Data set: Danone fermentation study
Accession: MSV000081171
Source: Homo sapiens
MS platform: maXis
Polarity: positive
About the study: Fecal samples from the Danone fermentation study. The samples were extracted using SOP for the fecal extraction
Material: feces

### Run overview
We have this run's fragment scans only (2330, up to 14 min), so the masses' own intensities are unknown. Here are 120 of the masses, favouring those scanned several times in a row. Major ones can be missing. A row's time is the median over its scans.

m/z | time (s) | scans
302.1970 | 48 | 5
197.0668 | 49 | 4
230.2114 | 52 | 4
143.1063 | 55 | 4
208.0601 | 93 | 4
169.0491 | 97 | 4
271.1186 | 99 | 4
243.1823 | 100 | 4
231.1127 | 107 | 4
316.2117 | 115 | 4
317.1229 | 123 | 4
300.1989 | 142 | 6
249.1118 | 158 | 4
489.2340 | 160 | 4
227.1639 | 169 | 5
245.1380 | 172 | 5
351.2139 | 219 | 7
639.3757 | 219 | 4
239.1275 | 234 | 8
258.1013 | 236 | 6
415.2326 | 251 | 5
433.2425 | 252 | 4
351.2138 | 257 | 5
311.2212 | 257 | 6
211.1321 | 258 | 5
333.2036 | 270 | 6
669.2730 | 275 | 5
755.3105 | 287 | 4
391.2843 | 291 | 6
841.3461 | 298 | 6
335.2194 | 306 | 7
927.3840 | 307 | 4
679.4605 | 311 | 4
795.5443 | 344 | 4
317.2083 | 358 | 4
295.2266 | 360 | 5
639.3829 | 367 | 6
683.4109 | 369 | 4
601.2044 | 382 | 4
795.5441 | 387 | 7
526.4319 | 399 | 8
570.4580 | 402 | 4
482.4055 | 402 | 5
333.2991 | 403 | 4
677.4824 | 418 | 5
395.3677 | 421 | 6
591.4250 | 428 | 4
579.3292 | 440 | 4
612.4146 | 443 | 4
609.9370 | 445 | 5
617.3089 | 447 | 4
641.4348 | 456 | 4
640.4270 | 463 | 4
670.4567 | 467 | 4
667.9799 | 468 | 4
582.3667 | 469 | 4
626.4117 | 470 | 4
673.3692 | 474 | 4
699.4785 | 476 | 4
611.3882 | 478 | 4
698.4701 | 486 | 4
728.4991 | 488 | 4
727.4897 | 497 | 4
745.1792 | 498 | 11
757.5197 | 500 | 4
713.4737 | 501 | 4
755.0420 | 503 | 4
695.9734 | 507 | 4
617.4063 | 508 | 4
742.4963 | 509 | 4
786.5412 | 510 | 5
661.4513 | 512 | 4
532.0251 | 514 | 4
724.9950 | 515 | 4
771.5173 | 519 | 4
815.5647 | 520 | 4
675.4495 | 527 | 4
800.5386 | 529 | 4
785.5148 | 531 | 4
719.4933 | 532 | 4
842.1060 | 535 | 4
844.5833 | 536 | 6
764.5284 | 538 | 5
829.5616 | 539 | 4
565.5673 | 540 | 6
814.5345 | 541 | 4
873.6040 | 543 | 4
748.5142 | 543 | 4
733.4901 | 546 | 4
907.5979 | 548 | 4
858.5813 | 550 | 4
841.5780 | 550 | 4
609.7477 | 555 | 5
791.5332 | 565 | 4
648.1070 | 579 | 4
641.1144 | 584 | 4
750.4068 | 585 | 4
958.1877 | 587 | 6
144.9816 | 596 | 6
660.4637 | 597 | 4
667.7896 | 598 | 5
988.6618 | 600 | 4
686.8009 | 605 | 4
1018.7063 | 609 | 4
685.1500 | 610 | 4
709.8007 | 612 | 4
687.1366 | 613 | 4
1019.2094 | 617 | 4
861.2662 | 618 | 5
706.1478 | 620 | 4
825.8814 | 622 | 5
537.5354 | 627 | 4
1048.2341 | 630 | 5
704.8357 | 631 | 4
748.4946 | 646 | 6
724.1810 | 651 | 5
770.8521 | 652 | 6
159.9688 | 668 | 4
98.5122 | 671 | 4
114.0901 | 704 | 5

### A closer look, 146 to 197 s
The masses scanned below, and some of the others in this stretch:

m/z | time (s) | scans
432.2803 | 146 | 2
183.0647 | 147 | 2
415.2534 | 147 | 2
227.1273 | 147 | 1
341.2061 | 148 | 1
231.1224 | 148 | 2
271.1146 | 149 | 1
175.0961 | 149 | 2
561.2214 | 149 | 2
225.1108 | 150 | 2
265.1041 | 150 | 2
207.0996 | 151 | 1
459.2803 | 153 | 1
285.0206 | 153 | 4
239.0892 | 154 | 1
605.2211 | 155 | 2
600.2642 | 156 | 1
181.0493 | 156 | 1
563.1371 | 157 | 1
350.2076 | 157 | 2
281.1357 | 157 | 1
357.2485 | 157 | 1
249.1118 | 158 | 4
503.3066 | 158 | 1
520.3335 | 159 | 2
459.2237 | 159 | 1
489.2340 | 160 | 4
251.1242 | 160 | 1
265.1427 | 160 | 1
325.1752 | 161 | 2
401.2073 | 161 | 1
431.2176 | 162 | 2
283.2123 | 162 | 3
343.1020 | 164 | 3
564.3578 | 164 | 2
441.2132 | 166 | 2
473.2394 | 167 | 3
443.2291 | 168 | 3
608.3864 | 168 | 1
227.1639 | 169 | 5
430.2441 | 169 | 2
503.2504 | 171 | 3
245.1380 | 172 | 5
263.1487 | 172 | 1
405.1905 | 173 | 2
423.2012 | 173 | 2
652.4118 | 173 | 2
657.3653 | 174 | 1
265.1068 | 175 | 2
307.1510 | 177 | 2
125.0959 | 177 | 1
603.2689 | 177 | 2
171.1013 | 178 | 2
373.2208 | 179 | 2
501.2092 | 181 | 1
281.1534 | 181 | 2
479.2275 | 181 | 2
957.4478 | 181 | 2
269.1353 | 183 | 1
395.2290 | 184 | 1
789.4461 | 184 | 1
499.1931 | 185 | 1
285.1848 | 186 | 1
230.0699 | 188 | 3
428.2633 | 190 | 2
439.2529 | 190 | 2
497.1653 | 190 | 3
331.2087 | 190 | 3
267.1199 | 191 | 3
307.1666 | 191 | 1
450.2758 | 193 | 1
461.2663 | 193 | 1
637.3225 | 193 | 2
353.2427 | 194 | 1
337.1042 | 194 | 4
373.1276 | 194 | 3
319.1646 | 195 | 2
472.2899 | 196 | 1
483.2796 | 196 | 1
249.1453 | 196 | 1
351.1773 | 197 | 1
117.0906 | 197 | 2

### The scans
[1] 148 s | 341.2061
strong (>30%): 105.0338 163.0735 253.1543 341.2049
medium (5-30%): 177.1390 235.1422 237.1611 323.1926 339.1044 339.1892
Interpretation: Ion formula probably C17H29N2O5+. This scan alone may not settle the call.

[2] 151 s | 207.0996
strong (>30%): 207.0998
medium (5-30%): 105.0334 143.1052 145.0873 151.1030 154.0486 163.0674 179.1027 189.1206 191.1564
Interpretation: Ion formula probably C10H16NaO3+. This ion alone may not settle the call.

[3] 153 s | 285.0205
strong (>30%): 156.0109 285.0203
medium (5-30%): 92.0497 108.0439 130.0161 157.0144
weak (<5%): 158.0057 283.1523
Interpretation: [M+H]+, C10H9ClN4O2S, Nc1ccc(S(=O)(=O)Nc2ccc(Cl)nn2)cc1, Sulfachloropyridazine [level 2] Could also be Sulfaclozine (Nc1ccc(S(=O)(=O)Nc2cncc(Cl)n2)cc1). Belongs to Benzene and substituted derivatives.
Assigned peaks:
  92.0497 C6H6N+
  108.0439 C6H6NO+
  130.0161 C4H5ClN3+
  156.0109 C6H6NO2S+
  285.0203 C10H10ClN4O2S+ precursor

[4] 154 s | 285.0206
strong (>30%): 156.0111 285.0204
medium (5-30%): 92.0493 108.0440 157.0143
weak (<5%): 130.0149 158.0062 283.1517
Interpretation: C10H9ClN4O2S, seen as [M+H]+; assigned to Sulfachloropyridazine, Nc1ccc(S(=O)(=O)Nc2ccc(Cl)nn2)cc1. Likely class: Benzene and substituted derivatives.
Assigned peaks:
  92.0493 C6H6N+
  108.0440 C6H6NO+
  156.0111 C6H6NO2S+
  285.0204 C10H10ClN4O2S+ precursor
Ranked candidates for C10H9ClN4O2S [M+H]+:
  0.91 Sulfachloropyridazine, Nc1ccc(S(=O)(=O)Nc2ccc(Cl)nn2)cc1
  0.04 Sulfaclozine, Nc1ccc(S(=O)(=O)Nc2cncc(Cl)n2)cc1
  0.05 other

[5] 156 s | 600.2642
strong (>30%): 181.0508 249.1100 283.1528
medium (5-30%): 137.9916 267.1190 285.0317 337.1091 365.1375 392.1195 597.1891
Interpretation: Ion formula probably C28H42NO13+. This scan alone may not settle the call.

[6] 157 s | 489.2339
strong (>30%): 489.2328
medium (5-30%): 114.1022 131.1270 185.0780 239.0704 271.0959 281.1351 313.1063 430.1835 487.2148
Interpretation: Fragments with one fitting formula: 114.1022 C5H12N3+. Ranked ion formulas (unconfirmed): C24H33N4O7+, score 0.46.

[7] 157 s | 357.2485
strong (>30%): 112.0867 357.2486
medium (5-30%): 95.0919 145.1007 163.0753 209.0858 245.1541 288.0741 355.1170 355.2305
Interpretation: Fragments with one fitting formula: 145.1007 C11H13+.

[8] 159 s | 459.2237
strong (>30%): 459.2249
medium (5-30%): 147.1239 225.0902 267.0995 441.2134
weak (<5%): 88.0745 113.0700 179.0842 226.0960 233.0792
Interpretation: Likely formula C23H30N4O6 ([M+H]+, ion C23H31N4O6+).
Assigned peaks:
  113.0700 C5H9N2O+
  147.1239 C5H15N4O+
  225.0902 C15H13O2+
  267.0995 C15H13N3O2+•
  441.2134 C23H29N4O5+
  459.2249 C23H31N4O6+ precursor

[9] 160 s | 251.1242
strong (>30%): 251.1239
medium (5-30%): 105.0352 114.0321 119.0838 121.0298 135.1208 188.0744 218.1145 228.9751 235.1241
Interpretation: Ion formula probably C12H20NaO4+. This scan alone may not settle the call.

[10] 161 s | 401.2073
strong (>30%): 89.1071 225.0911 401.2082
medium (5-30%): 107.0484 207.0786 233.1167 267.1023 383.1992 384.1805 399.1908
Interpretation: Ion formula probably C22H29N2O5+.
Assigned peaks:
  89.1071 C4H13N2+
  107.0484 C7H7O+
  225.0911 C15H13O2+
  233.1167 C14H17O3+
  267.1023 C17H15O3+
  384.1805 C22H26NO5+
  401.2082 C22H29N2O5+ precursor

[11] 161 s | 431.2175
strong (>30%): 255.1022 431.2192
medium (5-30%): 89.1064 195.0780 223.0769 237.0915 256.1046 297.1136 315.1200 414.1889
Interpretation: Ion formula probably C23H31N2O6+.
Assigned peaks:
  89.1064 C4H13N2+
  237.0915 C16H13O2+
  255.1022 C16H15O3+
  297.1136 C21H15NO+•
  414.1889 C23H28NO6+
  431.2192 C23H31N2O6+ precursor

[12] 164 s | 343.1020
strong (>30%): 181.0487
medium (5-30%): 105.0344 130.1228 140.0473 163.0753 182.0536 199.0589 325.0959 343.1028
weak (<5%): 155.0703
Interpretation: The ion is C15H19O9+.
Assigned peaks:
  155.0703 C8H11O3+
  163.0753 C10H11O2+
  181.0487 C9H9O4+
  199.0589 C9H11O5+
  343.1028 C15H19O9+ precursor

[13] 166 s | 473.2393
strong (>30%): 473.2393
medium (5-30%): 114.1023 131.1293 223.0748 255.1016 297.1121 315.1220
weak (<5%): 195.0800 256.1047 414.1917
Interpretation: Ranked ion formulas (unconfirmed): C24H33N4O6+, score 0.71. If right, neutral C24H32N4O6, [M+H]+. If C24H33N4O6+: assigned product ions: 414.1917 C23H28NO6+, 315.1220 C18H19O5+, 297.1121 C18H17O4+, 255.1016 C16H15O3+, 223.0748 C15H11O2+, 195.0800 C14H11O+, 131.1293 C5H15N4+, 114.1023 C5H12N3+.

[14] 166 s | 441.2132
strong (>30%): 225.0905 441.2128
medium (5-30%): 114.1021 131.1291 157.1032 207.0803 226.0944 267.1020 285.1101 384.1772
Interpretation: Fragments with one fitting formula: 131.1291 C5H15N4+, 114.1021 C5H12N3+. Ranked ion formulas (unconfirmed): C23H29N4O5+, score 0.29.

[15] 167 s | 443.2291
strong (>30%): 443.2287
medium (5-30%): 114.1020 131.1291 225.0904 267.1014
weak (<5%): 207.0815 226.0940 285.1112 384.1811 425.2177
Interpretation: Likely formula C23H30N4O5 ([M+H]+, ion C23H31N4O5+).
Assigned peaks:
  114.1020 C5H12N3+
  131.1291 C5H15N4+
  225.0904 C15H13O2+
  267.1014 C17H15O3+
  285.1112 C17H17O4+
  384.1811 C22H26NO5+
  425.2177 C23H29N4O4+
  443.2287 C23H31N4O5+ precursor

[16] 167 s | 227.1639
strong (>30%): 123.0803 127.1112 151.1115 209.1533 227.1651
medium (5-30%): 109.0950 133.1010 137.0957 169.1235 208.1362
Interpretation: The ion is C13H23O3+.
Assigned peaks:
  123.0803 C8H11O+
  127.1112 C8H15O+
  133.1010 C10H13+
  137.0957 C9H13O+
  151.1115 C10H15O+
  209.1533 C13H21O2+
  227.1651 C13H23O3+ precursor
Ranked candidates for C13H22O3 [M+H]+:
  0.14 6,6-dimethyl-2,5,10-undecanetrione, CC(=O)CCCC(C)(C)C(=O)CCC(C)=O
  0.05 C=CCOC1OCC(C)C2(O)CCCC12C
  0.03 C=CC(=C)CC1(CCO)COC(C)(C)OC1
  0.78 other

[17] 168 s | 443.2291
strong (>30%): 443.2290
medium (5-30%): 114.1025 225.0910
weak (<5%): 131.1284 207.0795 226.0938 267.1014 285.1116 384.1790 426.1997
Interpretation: Likely formula C23H30N4O5 ([M+H]+, ion C23H31N4O5+).
Assigned peaks:
  114.1025 C5H12N3+
  131.1284 C5H15N4+
  207.0795 C15H11O+
  225.0910 C15H13O2+
  267.1014 C17H15O3+
  285.1116 C17H17O4+
  384.1790 C22H26NO5+
  426.1997 C23H28N3O5+
  443.2290 C23H31N4O5+ precursor

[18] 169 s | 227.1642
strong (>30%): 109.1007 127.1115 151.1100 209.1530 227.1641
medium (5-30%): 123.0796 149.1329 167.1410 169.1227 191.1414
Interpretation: Likely formula C13H22O3 ([M+H]+, ion C13H23O3+).
Assigned peaks:
  109.1007 C8H13+
  123.0796 C8H11O+
  127.1115 C8H15O+
  149.1329 C11H17+
  169.1227 C10H17O2+
  209.1530 C13H21O2+
  227.1641 C13H23O3+ precursor
Ranked candidates for C13H22O3 [M+H]+:
  0.19 6,6-dimethyl-2,5,10-undecanetrione, CC(=O)CCCC(C)(C)C(=O)CCC(C)=O
  0.81 other

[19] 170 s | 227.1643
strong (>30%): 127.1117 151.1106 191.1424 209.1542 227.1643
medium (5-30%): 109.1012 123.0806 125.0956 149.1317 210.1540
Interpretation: Likely formula C13H22O3 ([M+H]+, ion C13H23O3+).
Assigned peaks:
  109.1012 C8H13+
  123.0806 C8H11O+
  125.0956 C8H13O+
  127.1117 C8H15O+
  149.1317 C11H17+
  151.1106 C10H15O+
  191.1424 C13H19O+
  209.1542 C13H21O2+
  227.1643 C13H23O3+ precursor

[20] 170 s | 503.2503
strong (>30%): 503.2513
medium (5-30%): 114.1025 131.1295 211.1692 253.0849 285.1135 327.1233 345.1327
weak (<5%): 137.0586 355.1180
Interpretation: Likely formula C25H34N4O7 ([M+H]+, ion C25H35N4O7+).
Assigned peaks:
  114.1025 C5H12N3+
  131.1295 C5H15N4+
  211.1692 C13H23O2+
  253.0849 C16H13O3+
  327.1233 C19H19O5+
  345.1327 C19H21O6+
  355.1180 C20H19O6+
  503.2513 C25H35N4O7+ precursor

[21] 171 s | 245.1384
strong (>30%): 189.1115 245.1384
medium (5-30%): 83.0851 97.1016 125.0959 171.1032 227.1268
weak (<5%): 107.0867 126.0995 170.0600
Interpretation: The ion is C12H21O5+.
Assigned peaks:
  83.0851 C6H11+
  97.1016 C7H13+
  125.0959 C8H13O+
  189.1115 C9H17O4+
  227.1268 C12H19O4+
  245.1384 C12H21O5+ precursor

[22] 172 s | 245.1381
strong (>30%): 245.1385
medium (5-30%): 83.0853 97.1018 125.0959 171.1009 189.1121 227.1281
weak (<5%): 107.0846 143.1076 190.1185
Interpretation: The ion is C12H21O5+.
Assigned peaks:
  83.0853 C6H11+
  97.1018 C7H13+
  107.0846 C8H11+
  125.0959 C8H13O+
  171.1009 C9H15O3+
  189.1121 C9H17O4+
  227.1281 C12H19O4+
  245.1385 C12H21O5+ precursor

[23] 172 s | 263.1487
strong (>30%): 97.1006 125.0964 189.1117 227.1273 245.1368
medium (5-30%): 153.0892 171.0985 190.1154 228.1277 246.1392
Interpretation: Likely the lipid MG 9:1;O2 (C12H22O6, [M+H]+).
Assigned peaks:
  97.1006 C7H13+
  125.0964 C8H13O+
  189.1117 C9H17O4+
  227.1273 C12H19O4+
  245.1368 C12H21O5+

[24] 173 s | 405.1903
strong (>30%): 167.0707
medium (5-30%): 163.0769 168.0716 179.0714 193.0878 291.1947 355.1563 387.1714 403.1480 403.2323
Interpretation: The ion is C22H29O7+.
Assigned peaks:
  167.0707 C9H11O3+
  291.1947 C18H27O3+
Ranked candidates:
  0.14 5,5'-Dimethoxysecoisolariciresinol, COc1cc(CC(CO)C(CO)Cc2cc(OC)c(O)c(OC)c2)cc(OC)c1O as [M+H-H2O]+
  0.04 COc1cc(CCC(=O)c2c(O)cc(O)c(CCC(C)C)c2O)cc(OC)c1O as [M+H]+
  0.82 other

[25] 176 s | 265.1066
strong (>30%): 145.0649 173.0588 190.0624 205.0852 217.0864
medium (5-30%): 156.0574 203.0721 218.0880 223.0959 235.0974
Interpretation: The ion is C14H17O5+.
Assigned peaks:
  145.0649 C10H9O+
  156.0574 C11H8O+•
  173.0588 C11H9O2+
  190.0624 C11H10O3+•
  205.0852 C12H13O3+
  217.0864 C13H13O3+
  223.0959 C12H15O4+
  235.0974 C13H15O4+
Ranked candidates for C14H16O5 [M+H]+:
  0.13 COC(=O)C=CC=Cc1cc(OC)c(O)c(OC)c1
  0.87 other

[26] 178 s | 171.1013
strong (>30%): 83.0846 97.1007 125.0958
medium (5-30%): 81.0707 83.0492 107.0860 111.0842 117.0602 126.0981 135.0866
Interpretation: The ion is C9H15O3+.
Assigned peaks:
  81.0707 C6H9+
  83.0492 C5H7O+
  83.0846 C6H11+
  97.1007 C7H13+
  107.0860 C8H11+
  125.0958 C8H13O+

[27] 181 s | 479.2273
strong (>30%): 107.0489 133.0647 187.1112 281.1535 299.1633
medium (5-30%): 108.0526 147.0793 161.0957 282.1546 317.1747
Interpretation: [M+H]+ of C25H34O9; a weak lead is OCC1OC(OC(CCc2ccc(O)cc2)CC(O)CCc2ccc(O)cc2)C(O)C(O)C1O or something close to it. Likely class: Diarylheptanoids.
Assigned peaks:
  107.0489 C7H7O+
  133.0647 C9H9O+
  147.0793 C10H11O+
  161.0957 C11H13O+
  187.1112 C13H15O+
  281.1535 C19H21O2+
  299.1633 C19H23O3+
  317.1747 C19H25O4+
Ranked candidates for C25H34O9 [M+H]+:
  0.32 OCC1OC(OC(CCc2ccc(O)cc2)CC(O)CCc2ccc(O)cc2)C(O)C(O)C1O
  0.04 OCC1OC(OC(CCc2ccc(O)cc2)C(O)CCCc2ccc(O)cc2)C(O)C(O)C1O
  0.64 other

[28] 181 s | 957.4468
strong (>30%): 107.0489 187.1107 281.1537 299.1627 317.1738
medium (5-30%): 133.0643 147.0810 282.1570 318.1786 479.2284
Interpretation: Elutes with scan 27, and the two masses fit one molecule, C25H34O9, as [M+H]+ there and [2M+H]+ here. So this ion is probably C50H69O18+.
Assigned peaks:
  107.0489 C7H7O+
  133.0643 C9H9O+
  147.0810 C10H11O+
  187.1107 C13H15O+
  281.1537 C19H21O2+
  299.1627 C19H23O3+
  317.1738 C19H25O4+
  479.2284 C25H35O9+

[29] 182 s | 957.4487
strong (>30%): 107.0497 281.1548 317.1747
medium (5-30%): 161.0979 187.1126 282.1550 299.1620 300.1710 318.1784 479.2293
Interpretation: Appears at about the same time as scan 27, and the two masses fit one molecule, C25H34O9, as [M+H]+ there and [2M+H]+ here. The ion is then C50H69O18+.
Assigned peaks:
  107.0497 C7H7O+
  187.1126 C13H15O+
  281.1548 C19H21O2+
  299.1620 C19H23O3+
  317.1747 C19H25O4+
  479.2293 C25H35O9+

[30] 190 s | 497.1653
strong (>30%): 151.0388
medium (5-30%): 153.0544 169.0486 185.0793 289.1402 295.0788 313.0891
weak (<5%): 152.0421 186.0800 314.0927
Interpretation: [M+H]+ of C23H28O12; a weak lead is COc1cc(C(=O)OCC2OC(Oc3cc(OC)c(OC)c(OC)c3)C(O)C(O)C2O)ccc1O or something close to it. This scan alone may not settle the call.
Assigned peaks:
  151.0388 C8H7O3+
  153.0544 C8H9O3+
  169.0486 C8H9O4+
Ranked candidates for C23H28O12 [M+H]+:
  0.28 COc1cc(C(=O)OCC2OC(Oc3cc(OC)c(OC)c(OC)c3)C(O)C(O)C2O)ccc1O
  0.72 other

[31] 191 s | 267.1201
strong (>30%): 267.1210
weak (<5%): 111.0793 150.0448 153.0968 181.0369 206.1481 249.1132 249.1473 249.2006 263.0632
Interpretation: Ion formula probably C12H20NaO5+. This scan alone may not settle the call.

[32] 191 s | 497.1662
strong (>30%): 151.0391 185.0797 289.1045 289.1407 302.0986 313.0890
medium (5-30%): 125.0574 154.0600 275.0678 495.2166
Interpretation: The ion is C23H29O12+. This scan alone may not settle the call.

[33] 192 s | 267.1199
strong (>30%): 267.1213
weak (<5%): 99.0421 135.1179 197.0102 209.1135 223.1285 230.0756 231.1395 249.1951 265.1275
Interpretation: Ion formula probably C12H20NaO5+.

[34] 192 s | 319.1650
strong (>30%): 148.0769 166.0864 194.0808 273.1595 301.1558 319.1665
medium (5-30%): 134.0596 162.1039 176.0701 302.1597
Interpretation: Likely formula C17H22N2O4 ([M+H]+, ion C17H23N2O4+). This scan alone may not settle the call.
Assigned peaks:
  134.0596 C8H8NO+
  162.1039 C11H14O+•
  166.0864 C9H12NO2+
  176.0701 C10H10NO2+
  194.0808 C10H12NO3+
  273.1595 C16H21N2O2+
  301.1558 C17H21N2O3+
  319.1665 C17H23N2O4+ precursor
Ranked candidates for C17H22N2O4 [M+H]+:
  0.17 CCc1c(Cc2[nH]c(C(=O)O)c(C)c2CC)[nH]c(C(=O)O)c1C
  0.83 other

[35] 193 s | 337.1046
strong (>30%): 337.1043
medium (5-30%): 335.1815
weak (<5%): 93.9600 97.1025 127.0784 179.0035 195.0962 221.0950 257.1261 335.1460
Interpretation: Ion formula probably C18H18NaO5+. This scan alone may not settle the call.

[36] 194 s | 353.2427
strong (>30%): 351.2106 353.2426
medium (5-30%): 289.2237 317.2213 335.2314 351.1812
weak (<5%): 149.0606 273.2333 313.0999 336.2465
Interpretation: Ion formula probably C19H33N2O4+.

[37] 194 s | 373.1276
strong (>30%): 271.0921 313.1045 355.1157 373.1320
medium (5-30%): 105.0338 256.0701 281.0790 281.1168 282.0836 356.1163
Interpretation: Ion formula probably C20H21O7+.

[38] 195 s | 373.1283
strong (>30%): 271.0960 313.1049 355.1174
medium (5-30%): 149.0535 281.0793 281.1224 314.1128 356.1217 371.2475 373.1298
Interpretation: Likely formula C20H20O7 ([M+H]+, ion C20H21O7+).
Assigned peaks:
  271.0960 C16H15O4+
  281.0793 C17H13O4+
  313.1049 C18H17O5+
  355.1174 C20H19O6+
  373.1298 C20H21O7+ precursor

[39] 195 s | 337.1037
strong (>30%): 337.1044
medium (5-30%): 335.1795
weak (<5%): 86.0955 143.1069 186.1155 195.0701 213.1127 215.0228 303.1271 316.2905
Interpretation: Ion formula probably C18H18NaO5+. This scan alone may not settle the call.

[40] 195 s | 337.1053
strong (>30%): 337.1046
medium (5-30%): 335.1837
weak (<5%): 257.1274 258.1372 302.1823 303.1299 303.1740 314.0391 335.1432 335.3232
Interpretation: Ion formula probably C18H18NaO5+. This scan alone may not settle the call.

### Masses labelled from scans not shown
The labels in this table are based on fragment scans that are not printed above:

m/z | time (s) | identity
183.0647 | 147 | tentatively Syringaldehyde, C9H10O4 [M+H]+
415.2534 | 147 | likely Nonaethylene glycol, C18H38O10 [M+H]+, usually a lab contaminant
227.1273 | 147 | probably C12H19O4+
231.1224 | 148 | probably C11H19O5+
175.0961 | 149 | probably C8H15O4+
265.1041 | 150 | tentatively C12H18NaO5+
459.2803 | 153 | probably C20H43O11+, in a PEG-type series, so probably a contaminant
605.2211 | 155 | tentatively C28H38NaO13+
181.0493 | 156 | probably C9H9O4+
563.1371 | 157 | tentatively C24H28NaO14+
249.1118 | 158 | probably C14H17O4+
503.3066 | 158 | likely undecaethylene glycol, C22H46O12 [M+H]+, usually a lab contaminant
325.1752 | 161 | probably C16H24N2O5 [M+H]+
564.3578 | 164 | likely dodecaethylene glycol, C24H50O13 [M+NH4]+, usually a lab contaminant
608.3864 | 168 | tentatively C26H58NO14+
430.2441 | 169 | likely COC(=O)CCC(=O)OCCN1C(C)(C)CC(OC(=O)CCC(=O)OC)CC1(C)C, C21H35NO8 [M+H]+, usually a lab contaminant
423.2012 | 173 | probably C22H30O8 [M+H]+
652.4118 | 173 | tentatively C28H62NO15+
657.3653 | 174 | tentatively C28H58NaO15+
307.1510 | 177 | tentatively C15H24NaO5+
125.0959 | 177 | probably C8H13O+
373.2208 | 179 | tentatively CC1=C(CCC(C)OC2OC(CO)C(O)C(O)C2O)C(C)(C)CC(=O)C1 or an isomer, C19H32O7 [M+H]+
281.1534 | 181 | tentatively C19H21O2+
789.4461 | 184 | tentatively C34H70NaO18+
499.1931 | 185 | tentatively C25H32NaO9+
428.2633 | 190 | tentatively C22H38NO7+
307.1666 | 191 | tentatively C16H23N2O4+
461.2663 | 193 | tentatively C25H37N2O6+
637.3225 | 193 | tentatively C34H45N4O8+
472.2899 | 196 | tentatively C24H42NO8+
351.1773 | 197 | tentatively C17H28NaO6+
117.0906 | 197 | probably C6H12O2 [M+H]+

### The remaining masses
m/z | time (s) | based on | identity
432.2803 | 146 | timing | probably [M+NH4]+ of the molecule that gives 415.2534 (likely Nonaethylene glycol), usually a lab contaminant
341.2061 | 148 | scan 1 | tentatively C17H29N2O5+
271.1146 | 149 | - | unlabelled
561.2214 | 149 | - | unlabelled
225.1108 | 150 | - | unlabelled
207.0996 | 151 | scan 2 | tentatively C10H16NaO3+
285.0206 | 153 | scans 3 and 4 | putatively Sulfachloropyridazine or an isomer, C10H9ClN4O2S [M+H]+, often an added standard
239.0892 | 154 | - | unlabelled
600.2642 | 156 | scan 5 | tentatively C28H42NO13+
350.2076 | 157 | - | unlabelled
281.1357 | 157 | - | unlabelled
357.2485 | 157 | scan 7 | unlabelled
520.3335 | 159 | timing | probably [M+NH4]+ of the molecule that gives 503.3066 (likely undecaethylene glycol), usually a lab contaminant
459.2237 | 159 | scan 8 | probably C23H30N4O6 [M+H]+
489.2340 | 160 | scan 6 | unlabelled
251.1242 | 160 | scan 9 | tentatively C12H20NaO4+
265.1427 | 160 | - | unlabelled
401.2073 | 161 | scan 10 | tentatively C22H29N2O5+
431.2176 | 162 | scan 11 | tentatively C23H31N2O6+
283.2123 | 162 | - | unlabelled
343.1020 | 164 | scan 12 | C15H19O9+
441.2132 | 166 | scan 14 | unlabelled
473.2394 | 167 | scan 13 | unlabelled
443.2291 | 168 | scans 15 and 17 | probably C23H30N4O5 [M+H]+
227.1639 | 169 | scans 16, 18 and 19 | probably C13H22O3 [M+H]+
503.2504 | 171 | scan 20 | probably C25H34N4O7 [M+H]+
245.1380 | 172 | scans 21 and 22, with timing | probably [M+H-H2O]+ of the molecule that gives 263.1487 (likely MG 9:1;O2)
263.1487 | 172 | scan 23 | likely MG 9:1;O2, C12H22O6 [M+H]+
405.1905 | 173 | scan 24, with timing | probably [M+H-H2O]+ of the molecule that gives 423.2012 (C22H30O8)
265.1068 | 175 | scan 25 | C14H17O5+
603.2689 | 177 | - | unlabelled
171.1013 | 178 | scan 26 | C9H15O3+
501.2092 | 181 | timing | probably [M+Na]+ of the molecule that gives 479.2275 (C25H34O9)
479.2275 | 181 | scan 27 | tentatively OCC1OC(OC(CCc2ccc(O)cc2)CC(O)CCc2ccc(O)cc2)C(O)C(O)C1O or an isomer, C25H34O9 [M+H]+
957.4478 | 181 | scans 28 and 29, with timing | probably [2M+H]+ of the molecule that gives 479.2275 (C25H34O9)
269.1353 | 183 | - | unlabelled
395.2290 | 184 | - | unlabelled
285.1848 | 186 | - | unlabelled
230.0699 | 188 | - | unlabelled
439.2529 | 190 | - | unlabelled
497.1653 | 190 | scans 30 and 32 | tentatively COc1cc(C(=O)OCC2OC(Oc3cc(OC)c(OC)c(OC)c3)C(O)C(O)C2O)ccc1O or an isomer, C23H28O12 [M+H]+
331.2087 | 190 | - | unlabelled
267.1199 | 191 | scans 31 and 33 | tentatively C12H20NaO5+
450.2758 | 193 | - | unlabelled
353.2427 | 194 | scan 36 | tentatively C19H33N2O4+
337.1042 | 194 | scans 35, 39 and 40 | tentatively C18H18NaO5+
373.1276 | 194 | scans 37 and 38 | probably C20H20O7 [M+H]+
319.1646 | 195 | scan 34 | probably C17H22N2O4 [M+H]+
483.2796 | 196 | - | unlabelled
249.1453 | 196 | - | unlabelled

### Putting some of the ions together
- At 147 s, 2 masses probably come from one molecule, likely Nonaethylene glycol (C18H38O10), usually a lab contaminant: 415.2534 [M+H]+ and 432.2803 [M+NH4]+.
- At 158 s, 2 masses probably come from one molecule, likely undecaethylene glycol (C22H46O12), usually a lab contaminant: 503.3066 [M+H]+ and 520.3335 [M+NH4]+.
- At 172 s, 2 masses probably come from one molecule, likely MG 9:1;O2 (C12H22O6): 263.1487 [M+H]+ and 245.1380 [M+H-H2O]+.
- At 173 s, 2 masses probably come from one molecule, C22H30O8: 423.2012 [M+H]+ and 405.1905 [M+H-H2O]+.
- At 181 s, 3 masses probably come from one molecule, tentatively OCC1OC(OC(CCc2ccc(O)cc2)CC(O)CCc2ccc(O)cc2)C(O)C(O)C1O or an isomer (C25H34O9): 479.2275 [M+H]+, 501.2092 [M+Na]+ and 957.4478 [2M+H]+.